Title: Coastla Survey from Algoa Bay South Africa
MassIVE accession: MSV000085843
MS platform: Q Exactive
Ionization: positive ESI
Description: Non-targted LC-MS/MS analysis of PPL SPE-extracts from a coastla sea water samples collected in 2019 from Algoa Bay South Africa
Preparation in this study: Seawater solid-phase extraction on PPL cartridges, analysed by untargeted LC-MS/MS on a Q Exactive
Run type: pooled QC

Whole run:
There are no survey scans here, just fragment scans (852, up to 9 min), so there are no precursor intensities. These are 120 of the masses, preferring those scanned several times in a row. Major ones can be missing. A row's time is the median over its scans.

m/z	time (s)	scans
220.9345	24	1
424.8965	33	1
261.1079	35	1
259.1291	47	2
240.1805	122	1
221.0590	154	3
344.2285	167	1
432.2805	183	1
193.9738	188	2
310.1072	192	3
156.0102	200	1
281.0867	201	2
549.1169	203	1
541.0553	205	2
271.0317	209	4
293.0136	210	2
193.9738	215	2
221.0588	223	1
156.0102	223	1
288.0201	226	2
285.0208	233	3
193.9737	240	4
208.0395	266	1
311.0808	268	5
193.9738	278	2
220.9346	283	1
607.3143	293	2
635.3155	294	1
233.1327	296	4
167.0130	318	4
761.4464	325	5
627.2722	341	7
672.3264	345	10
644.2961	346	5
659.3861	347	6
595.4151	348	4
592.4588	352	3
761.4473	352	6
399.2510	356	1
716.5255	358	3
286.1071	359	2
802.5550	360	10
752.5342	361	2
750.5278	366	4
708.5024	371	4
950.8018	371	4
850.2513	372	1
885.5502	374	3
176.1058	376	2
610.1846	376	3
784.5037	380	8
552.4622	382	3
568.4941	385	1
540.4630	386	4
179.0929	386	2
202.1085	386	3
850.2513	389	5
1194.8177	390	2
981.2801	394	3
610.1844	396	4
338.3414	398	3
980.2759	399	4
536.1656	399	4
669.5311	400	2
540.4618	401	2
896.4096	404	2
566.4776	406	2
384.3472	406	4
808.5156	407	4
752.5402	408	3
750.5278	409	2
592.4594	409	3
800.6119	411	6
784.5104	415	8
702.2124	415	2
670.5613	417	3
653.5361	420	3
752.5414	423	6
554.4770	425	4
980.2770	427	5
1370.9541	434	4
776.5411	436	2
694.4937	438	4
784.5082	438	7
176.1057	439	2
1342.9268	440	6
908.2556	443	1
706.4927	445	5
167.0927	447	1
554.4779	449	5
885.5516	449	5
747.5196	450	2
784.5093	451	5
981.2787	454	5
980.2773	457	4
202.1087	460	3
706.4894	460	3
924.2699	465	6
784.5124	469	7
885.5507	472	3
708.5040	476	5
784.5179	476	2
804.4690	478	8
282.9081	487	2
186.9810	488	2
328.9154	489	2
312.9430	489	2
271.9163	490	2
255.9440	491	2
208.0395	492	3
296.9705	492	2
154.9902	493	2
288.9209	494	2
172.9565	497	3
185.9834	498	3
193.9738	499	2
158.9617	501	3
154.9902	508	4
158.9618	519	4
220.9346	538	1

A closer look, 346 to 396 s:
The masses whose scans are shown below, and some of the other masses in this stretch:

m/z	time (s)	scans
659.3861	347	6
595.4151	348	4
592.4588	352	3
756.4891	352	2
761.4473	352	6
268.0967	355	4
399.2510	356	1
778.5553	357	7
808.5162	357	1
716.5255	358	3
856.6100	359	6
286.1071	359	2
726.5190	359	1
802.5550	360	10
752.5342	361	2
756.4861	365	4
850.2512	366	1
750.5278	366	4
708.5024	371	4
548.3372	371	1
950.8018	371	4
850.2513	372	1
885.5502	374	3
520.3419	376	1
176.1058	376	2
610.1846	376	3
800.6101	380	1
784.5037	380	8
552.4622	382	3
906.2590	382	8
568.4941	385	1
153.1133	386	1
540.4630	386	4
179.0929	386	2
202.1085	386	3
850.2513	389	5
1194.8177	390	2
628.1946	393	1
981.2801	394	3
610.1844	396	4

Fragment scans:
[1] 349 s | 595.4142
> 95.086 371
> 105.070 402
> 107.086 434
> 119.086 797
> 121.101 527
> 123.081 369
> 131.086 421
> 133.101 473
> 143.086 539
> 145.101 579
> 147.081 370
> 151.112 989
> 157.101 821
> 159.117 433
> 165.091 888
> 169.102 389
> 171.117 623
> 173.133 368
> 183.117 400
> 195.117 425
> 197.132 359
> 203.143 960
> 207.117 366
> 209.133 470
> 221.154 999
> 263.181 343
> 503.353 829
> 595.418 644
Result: Ranked ion formulas (unconfirmed): C41H55O3+ 0.83; C33H59N2O5S+ 0.10. If right, neutral C41H54O3, [M+H]+. If C41H55O3+: assigned ions: 503.353 C34H47O3+, 263.181 C20H23+, 221.154 C14H21O2+, 209.133 C16H17+, 207.117 C16H15+, 203.143 C14H19O+, 197.132 C15H17+, 195.117 C15H15+, 183.117 C14H15+, 173.133 C13H17+, 171.117 C13H15+, 169.102 C13H13+, 165.091 C10H13O2+, 159.117 C12H15+, 157.101 C12H13+, 151.112 C10H15O+, 147.081 C10H11O+, 145.101 C11H13+, 143.086 C11H11+, 133.101 C10H13+, 131.086 C10H11+, 123.081 C8H11O+, 121.101 C9H13+, 119.086 C9H11+, 107.086 C8H11+, 105.070 C8H9+, 95.086 C7H11+. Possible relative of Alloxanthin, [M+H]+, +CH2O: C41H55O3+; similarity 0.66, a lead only.

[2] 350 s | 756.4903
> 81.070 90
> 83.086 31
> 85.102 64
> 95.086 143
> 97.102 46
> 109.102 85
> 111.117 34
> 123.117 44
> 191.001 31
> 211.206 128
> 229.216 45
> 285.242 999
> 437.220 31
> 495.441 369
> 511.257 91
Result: Lipid: SQDG 14:0_14:0 (C37H70O12S, [M+NH4]+). Branching and the place of the chain on the backbone are not determined.
Assigned peaks: 511.257: C23H43O10S+; 495.441: C31H59O4+; 285.242: C17H33O3+; 229.216: C14H29O2+; 211.206: C14H27O+; 123.117: C9H15+; 109.102: C8H13+; 97.102: C7H13+; 95.086: C7H11+; 85.102: C6H13+; 81.070: C6H9+

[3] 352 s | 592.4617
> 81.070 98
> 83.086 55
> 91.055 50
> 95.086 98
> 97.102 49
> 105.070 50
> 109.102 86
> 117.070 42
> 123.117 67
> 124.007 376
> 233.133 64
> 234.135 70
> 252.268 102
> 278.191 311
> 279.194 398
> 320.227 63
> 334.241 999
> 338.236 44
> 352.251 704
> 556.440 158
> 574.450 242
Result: C32H66NO6S+; most likely C32H65NO6S as [M+H]+. No structure assigned.
Assigned peaks: 574.450: C32H64NO5S+; 556.440: C32H62NO4S+; 352.251: C17H38NO4S+; 338.236: C16H36NO4S+; 334.241: C17H36NO3S+; 320.227: C16H34NO3S+; 252.268: C17H34N+; 234.135: C10H20NO5+; 124.007: C2H6NO3S+; 123.117: C9H15+; 117.070: C9H9+; 109.102: C8H13+; 105.070: C8H9+; 97.102: C7H13+; 95.086: C7H11+; 91.055: C7H7+; 83.086: C6H11+; 81.070: C6H9+
Structure candidates for C32H65NO6S [M+H]+, most likely first: CC(C)CCCCCCCCCCCC(O)C(CS(=O)(=O)O)NC(=O)C(O)CCCCCCCCCCC(C)C: 0.28; CCCCCCCCCCCCCCC(O)C(CS(=O)(=O)O)NC(=O)C(O)CCCCCCCCCCCCC: 0.04; none of these: 0.68

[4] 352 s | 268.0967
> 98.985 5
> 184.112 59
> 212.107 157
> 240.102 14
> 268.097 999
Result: Ion formula C16H14NO3+; adduct and structure open. Class: Coumarins and derivatives.
Assigned peaks: 268.097: C16H14NO3+ precursor; 240.102: C15H14NO2+; 212.107: C14H14NO+; 184.112: C13H14N+

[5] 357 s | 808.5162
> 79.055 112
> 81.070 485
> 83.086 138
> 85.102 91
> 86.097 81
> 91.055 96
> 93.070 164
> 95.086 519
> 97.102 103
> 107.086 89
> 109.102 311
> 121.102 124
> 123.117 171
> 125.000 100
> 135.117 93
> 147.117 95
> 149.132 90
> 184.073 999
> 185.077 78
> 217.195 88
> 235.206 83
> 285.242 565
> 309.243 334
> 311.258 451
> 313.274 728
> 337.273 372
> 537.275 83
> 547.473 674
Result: By mass alone: 149.132 C11H17+, 147.117 C11H15+, 135.117 C10H15+, 123.117 C9H15+, 121.102 C9H13+, 109.102 C8H13+, 107.086 C8H11+, 97.102 C7H13+, 95.086 C7H11+, 93.070 C7H9+, 91.055 C7H7+, 86.097 C5H12N+, 85.102 C6H13+, 83.086 C6H11+, 81.070 C6H9+, 79.055 C6H7+.

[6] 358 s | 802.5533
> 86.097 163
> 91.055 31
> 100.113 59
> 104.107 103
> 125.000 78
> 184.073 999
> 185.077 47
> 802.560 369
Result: By mass alone: 104.107 C5H14NO+, 100.113 C6H14N+, 86.097 C5H12N+.

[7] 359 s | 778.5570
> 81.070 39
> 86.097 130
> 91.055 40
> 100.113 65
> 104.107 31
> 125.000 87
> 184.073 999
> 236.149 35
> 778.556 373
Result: By mass alone: 100.113 C6H14N+, 86.097 C5H12N+.

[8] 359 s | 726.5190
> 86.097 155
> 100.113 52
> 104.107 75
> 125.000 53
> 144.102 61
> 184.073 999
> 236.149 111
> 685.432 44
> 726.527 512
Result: By mass alone: 104.107 C5H14NO+, 100.113 C6H14N+, 86.097 C5H12N+.

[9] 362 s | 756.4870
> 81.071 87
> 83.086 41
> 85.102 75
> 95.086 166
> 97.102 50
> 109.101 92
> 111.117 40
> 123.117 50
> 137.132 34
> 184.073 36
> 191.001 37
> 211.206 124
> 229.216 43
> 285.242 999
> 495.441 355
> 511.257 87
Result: By mass alone: 109.101 C8H13+, 97.102 C7H13+, 95.086 C7H11+, 85.102 C6H13+, 81.071 C6H9+.

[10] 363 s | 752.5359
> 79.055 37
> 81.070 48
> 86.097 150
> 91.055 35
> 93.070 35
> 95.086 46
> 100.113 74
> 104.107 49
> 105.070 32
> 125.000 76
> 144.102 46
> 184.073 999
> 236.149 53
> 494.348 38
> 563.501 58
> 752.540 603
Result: By mass alone: 100.113 C6H14N+, 86.097 C5H12N+.

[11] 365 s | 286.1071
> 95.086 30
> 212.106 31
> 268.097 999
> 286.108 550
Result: [M+H]+ of C16H15NO4; best candidate, uncertain: Coumarin 343, O=C(O)c1cc2cc3c4c(c2oc1=O)CCCN4CCC3.
Assigned peaks: 286.108: C16H16NO4+ precursor; 268.097: C16H14NO3+
Structure candidates for C16H15NO4 [M+H]+, most likely first: Coumarin 343, O=C(O)c1cc2cc3c4c(c2oc1=O)CCCN4CCC3: 0.61; Cc1ccc2c(c1)-c1[nH]c(=O)c(C(=O)O)cc1C(C)CO2: 0.12; none of these: 0.27

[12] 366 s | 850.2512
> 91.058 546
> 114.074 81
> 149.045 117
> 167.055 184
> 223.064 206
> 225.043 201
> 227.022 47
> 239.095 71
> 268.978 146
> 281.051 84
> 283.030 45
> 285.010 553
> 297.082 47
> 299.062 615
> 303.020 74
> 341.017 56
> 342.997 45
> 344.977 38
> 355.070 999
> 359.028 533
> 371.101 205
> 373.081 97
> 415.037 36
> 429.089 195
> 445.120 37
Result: Likely siloxane background ion.

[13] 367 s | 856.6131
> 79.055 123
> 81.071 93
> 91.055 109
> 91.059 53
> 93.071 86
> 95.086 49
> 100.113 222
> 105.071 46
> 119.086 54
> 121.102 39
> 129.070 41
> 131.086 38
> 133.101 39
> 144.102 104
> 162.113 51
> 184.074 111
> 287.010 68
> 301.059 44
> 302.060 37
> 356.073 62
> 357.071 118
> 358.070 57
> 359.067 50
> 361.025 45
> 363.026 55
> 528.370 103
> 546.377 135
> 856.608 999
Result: By mass alone: 162.113 C7H16NO3+, 144.102 C7H14NO2+, 133.101 C10H13+, 131.086 C10H11+, 129.070 C10H9+, 121.102 C9H13+, 119.086 C9H11+, 105.071 C8H9+, 100.113 C6H14N+, 95.086 C7H11+, 93.071 C7H9+, 91.055 C7H7+, 79.055 C6H7+.

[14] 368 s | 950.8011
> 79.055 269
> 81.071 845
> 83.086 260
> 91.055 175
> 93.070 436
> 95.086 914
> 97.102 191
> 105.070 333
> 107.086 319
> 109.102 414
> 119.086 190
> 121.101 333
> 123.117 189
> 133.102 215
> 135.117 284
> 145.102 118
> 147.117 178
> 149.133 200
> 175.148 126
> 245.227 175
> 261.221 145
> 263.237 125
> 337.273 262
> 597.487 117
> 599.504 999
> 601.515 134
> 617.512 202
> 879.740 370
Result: Best ion formula, uncertain: C57H108NO9+.
Assigned peaks: 337.273: C21H37O3+; 263.237: C18H31O+; 261.221: C18H29O+; 245.227: C18H29+; 175.148: C13H19+; 149.133: C11H17+; 147.117: C11H15+; 145.102: C11H13+; 135.117: C10H15+; 133.102: C10H13+; 123.117: C9H15+; 121.101: C9H13+; 119.086: C9H11+; 109.102: C8H13+; 107.086: C8H11+; 105.070: C8H9+; 97.102: C7H13+; 95.086: C7H11+; 93.070: C7H9+; 91.055: C7H7+; 83.086: C6H11+; 81.071: C6H9+; 79.055: C6H7+

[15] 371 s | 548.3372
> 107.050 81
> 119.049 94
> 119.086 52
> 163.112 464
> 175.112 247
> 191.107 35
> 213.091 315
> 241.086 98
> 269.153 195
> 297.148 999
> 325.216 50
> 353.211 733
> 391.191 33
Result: Ranked ion formulas (unconfirmed): C34H46NO5+ 0.76. If C34H46NO5+: assigned product ions: 353.211 C23H29O3+, 325.216 C22H29O2+, 297.148 C19H21O3+, 269.153 C18H21O2+, 241.086 C15H13O3+, 213.091 C14H13O2+, 175.112 C12H15O+, 163.112 C11H15O+, 119.086 C9H11+, 119.049 C8H7O+, 107.050 C7H7O+.

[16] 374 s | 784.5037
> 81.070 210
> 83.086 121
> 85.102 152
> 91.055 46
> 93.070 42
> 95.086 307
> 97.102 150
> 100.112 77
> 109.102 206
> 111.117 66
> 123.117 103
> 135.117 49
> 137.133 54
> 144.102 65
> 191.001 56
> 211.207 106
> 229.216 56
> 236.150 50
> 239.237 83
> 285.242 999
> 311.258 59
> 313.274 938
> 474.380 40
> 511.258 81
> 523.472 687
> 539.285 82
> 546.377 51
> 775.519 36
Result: By mass alone: 144.102 C7H14NO2+, 137.133 C10H17+, 123.117 C9H15+, 111.117 C8H15+, 109.102 C8H13+, 100.112 C6H14N+, 97.102 C7H13+, 95.086 C7H11+, 85.102 C6H13+, 83.086 C6H11+, 81.070 C6H9+.

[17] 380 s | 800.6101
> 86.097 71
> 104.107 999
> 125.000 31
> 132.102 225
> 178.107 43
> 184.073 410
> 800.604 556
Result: By mass alone: 132.102 C6H14NO2+, 104.107 C5H14NO+, 86.097 C5H12N+.

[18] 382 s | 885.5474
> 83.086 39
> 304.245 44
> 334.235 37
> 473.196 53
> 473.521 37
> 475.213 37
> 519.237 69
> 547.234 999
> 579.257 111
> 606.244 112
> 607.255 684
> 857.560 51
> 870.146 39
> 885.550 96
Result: [M+H]+ of C55H72N4O6; a weak lead is Pheophytin-b, C=Cc1c(C)c2cc3nc(c4c5[nH]c(cc6nc(cc1[nH]2)C(C=O)=C6CC)c(C)c5C(=O)C4C(=O)OC)C(CCC(=O)OCC=C(C)CCCC(C)CCCC(C)CCCC(C)C)C3C or something close to it.
Assigned peaks: 885.550: C55H73N4O6+ precursor; 857.560: C54H73N4O5+; 607.255: C35H35N4O6+; 547.234: C33H31N4O4+

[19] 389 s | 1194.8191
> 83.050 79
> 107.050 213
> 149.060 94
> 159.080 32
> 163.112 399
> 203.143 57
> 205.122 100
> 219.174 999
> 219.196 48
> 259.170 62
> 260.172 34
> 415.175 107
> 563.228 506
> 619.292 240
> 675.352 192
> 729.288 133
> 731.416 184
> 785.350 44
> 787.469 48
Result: [M+NH4]+ of C73H108O12, probably Antioxidant 1010, CC(C)(C)c1cc(CCC(=O)OCC(COC(=O)CCc2cc(C(C)(C)C)c(O)c(C(C)(C)C)c2)(COC(=O)CCc2cc(C(C)(C)C)c(O)c(C(C)(C)C)c2)COC(=O)CCc2cc(C(C)(C)C)c(O)c(C(C)(C)C)c2)cc(C(C)(C)C)c1O.
Assigned peaks: 731.416: C44H59O9+; 675.352: C40H51O9+; 415.175: C23H27O7+; 259.170: C17H23O2+; 219.196: C12H27O3+; 219.174: C15H23O+ (*Cc1cc(C(C)(C)C)c(O)c(C(C)(C)C)c1); 205.122: C13H17O2+; 203.143: C14H19O+; 163.112: C11H15O+; 149.060: C9H9O2+; 107.050: C7H7O+ hydroxybenzyl; 83.050: C5H7O+
Structure candidates for C73H108O12 [M+NH4]+, most likely first: Antioxidant 1010, CC(C)(C)c1cc(CCC(=O)OCC(COC(=O)CCc2cc(C(C)(C)C)c(O)c(C(C)(C)C)c2)(COC(=O)CCc2cc(C(C)(C)C)c(O)c(C(C)(C)C)c2)COC(=O)CCc2cc(C(C)(C)C)c(O)c(C(C)(C)C)c2)cc(C(C)(C)C)c1O: 0.85; none of these: 0.15

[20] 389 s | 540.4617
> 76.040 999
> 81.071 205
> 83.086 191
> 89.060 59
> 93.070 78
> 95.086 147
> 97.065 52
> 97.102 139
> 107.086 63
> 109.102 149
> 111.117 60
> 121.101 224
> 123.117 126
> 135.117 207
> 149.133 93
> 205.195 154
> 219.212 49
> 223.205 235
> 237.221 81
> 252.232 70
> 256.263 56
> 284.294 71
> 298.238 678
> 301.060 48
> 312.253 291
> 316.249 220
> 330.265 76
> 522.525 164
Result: [M+H]+ of C32H61NO5; a weak lead is CC(C)CCCCCCCCCCCC(=O)OC(CCCCCCCCCC(C)C)CC(=O)NCC(=O)O or something close to it. Class: Carboxylic acids and derivatives.
Assigned peaks: 330.265: C18H36NO4+; 316.249: C17H34NO4+; 312.253: C18H34NO3+; 298.238: C17H32NO3+; 256.263: C16H34NO+; 252.232: C16H30NO+; 237.221: C16H29O+; 223.205: C15H27O+; 219.212: C16H27+; 205.195: C15H25+; 149.133: C11H17+; 135.117: C10H15+; 123.117: C9H15+; 121.101: C9H13+; 111.117: C8H15+; 109.102: C8H13+; 107.086: C8H11+; 97.102: C7H13+; 97.065: C6H9O+; 95.086: C7H11+; 93.070: C7H9+; 83.086: C6H11+; 81.071: C6H9+; 76.040: C2H6NO2+
Structure candidates for C32H61NO5 [M+H]+, most likely first: CC(C)CCCCCCCCCCCC(=O)OC(CCCCCCCCCC(C)C)CC(=O)NCC(=O)O: 0.36; 2-(8-pentadecanoyloxypentadecanoylamino)acetic acid, CCCCCCCCCCCCCCC(=O)OC(CCCCCCC)CCCCCCC(=O)NCC(=O)O: 0.06; CC(C)CCCCCCCCCCC(=O)OC(CCCCCCCCCCC(C)C)CC(=O)NCC(=O)O: 0.04; none of these: 0.54

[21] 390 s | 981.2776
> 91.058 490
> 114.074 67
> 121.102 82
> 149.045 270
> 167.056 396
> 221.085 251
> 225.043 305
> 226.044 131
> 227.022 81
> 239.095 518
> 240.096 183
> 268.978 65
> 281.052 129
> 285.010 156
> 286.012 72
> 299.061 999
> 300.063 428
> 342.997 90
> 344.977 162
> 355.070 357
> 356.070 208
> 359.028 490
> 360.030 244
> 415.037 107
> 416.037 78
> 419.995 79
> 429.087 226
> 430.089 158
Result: By mass alone: 149.045 C5H9O5+, 121.102 C9H13+.

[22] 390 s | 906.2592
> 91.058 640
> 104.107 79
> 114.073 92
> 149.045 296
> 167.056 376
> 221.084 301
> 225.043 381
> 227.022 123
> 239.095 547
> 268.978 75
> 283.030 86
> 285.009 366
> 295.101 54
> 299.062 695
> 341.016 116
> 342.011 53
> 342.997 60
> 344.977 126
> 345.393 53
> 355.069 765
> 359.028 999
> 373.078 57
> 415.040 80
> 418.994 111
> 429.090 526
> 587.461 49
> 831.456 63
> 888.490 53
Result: Likely siloxane background ion.

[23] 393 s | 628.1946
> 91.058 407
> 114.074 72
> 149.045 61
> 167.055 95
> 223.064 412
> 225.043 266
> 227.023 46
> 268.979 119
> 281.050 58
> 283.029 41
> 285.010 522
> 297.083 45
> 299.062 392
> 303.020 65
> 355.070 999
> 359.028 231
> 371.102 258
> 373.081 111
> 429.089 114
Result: Likely siloxane background ion.

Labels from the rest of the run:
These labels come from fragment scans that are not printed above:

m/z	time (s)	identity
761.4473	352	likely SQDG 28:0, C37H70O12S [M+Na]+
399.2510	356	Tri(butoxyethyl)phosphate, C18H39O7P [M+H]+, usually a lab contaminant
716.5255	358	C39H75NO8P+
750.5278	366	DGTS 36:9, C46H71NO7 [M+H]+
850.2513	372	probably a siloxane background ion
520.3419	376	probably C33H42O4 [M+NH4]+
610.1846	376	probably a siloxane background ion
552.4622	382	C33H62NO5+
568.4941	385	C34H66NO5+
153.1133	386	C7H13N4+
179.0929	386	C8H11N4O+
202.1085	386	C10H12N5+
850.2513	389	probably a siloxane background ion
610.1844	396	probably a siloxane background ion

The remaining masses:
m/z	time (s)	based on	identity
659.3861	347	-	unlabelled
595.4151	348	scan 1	unlabelled
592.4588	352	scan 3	probably C32H65NO6S [M+H]+
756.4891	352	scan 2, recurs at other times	SQDG 14:0_14:0, C37H70O12S [M+NH4]+ (perhaps background, or a peak's tail)
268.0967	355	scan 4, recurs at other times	C16H14NO3+ (perhaps background, or a peak's tail)
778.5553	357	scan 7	unlabelled
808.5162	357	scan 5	unlabelled
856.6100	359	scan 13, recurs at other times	unlabelled (perhaps background, or a peak's tail)
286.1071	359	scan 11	tentatively Coumarin 343, C16H15NO4 [M+H]+, usually a lab contaminant
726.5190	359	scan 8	unlabelled
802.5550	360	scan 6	unlabelled
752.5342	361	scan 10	unlabelled
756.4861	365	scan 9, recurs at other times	unlabelled (perhaps background, or a peak's tail)
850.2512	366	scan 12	probably a siloxane background ion
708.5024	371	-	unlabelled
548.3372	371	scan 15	unlabelled
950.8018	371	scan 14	tentatively C57H108NO9+
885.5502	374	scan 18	tentatively Pheophytin-b or an isomer, C55H72N4O6 [M+H]+
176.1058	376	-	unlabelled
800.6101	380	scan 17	unlabelled
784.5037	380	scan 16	unlabelled
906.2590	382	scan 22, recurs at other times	probably a siloxane background ion (perhaps background, or a peak's tail)
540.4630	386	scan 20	tentatively CC(C)CCCCCCCCCCCC(=O)OC(CCCCCCCCCC(C)C)CC(=O)NCC(=O)O or an isomer, C32H61NO5 [M+H]+
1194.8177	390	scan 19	likely Antioxidant 1010, C73H108O12 [M+NH4]+, usually a lab contaminant
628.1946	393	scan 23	probably a siloxane background ion
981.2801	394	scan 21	unlabelled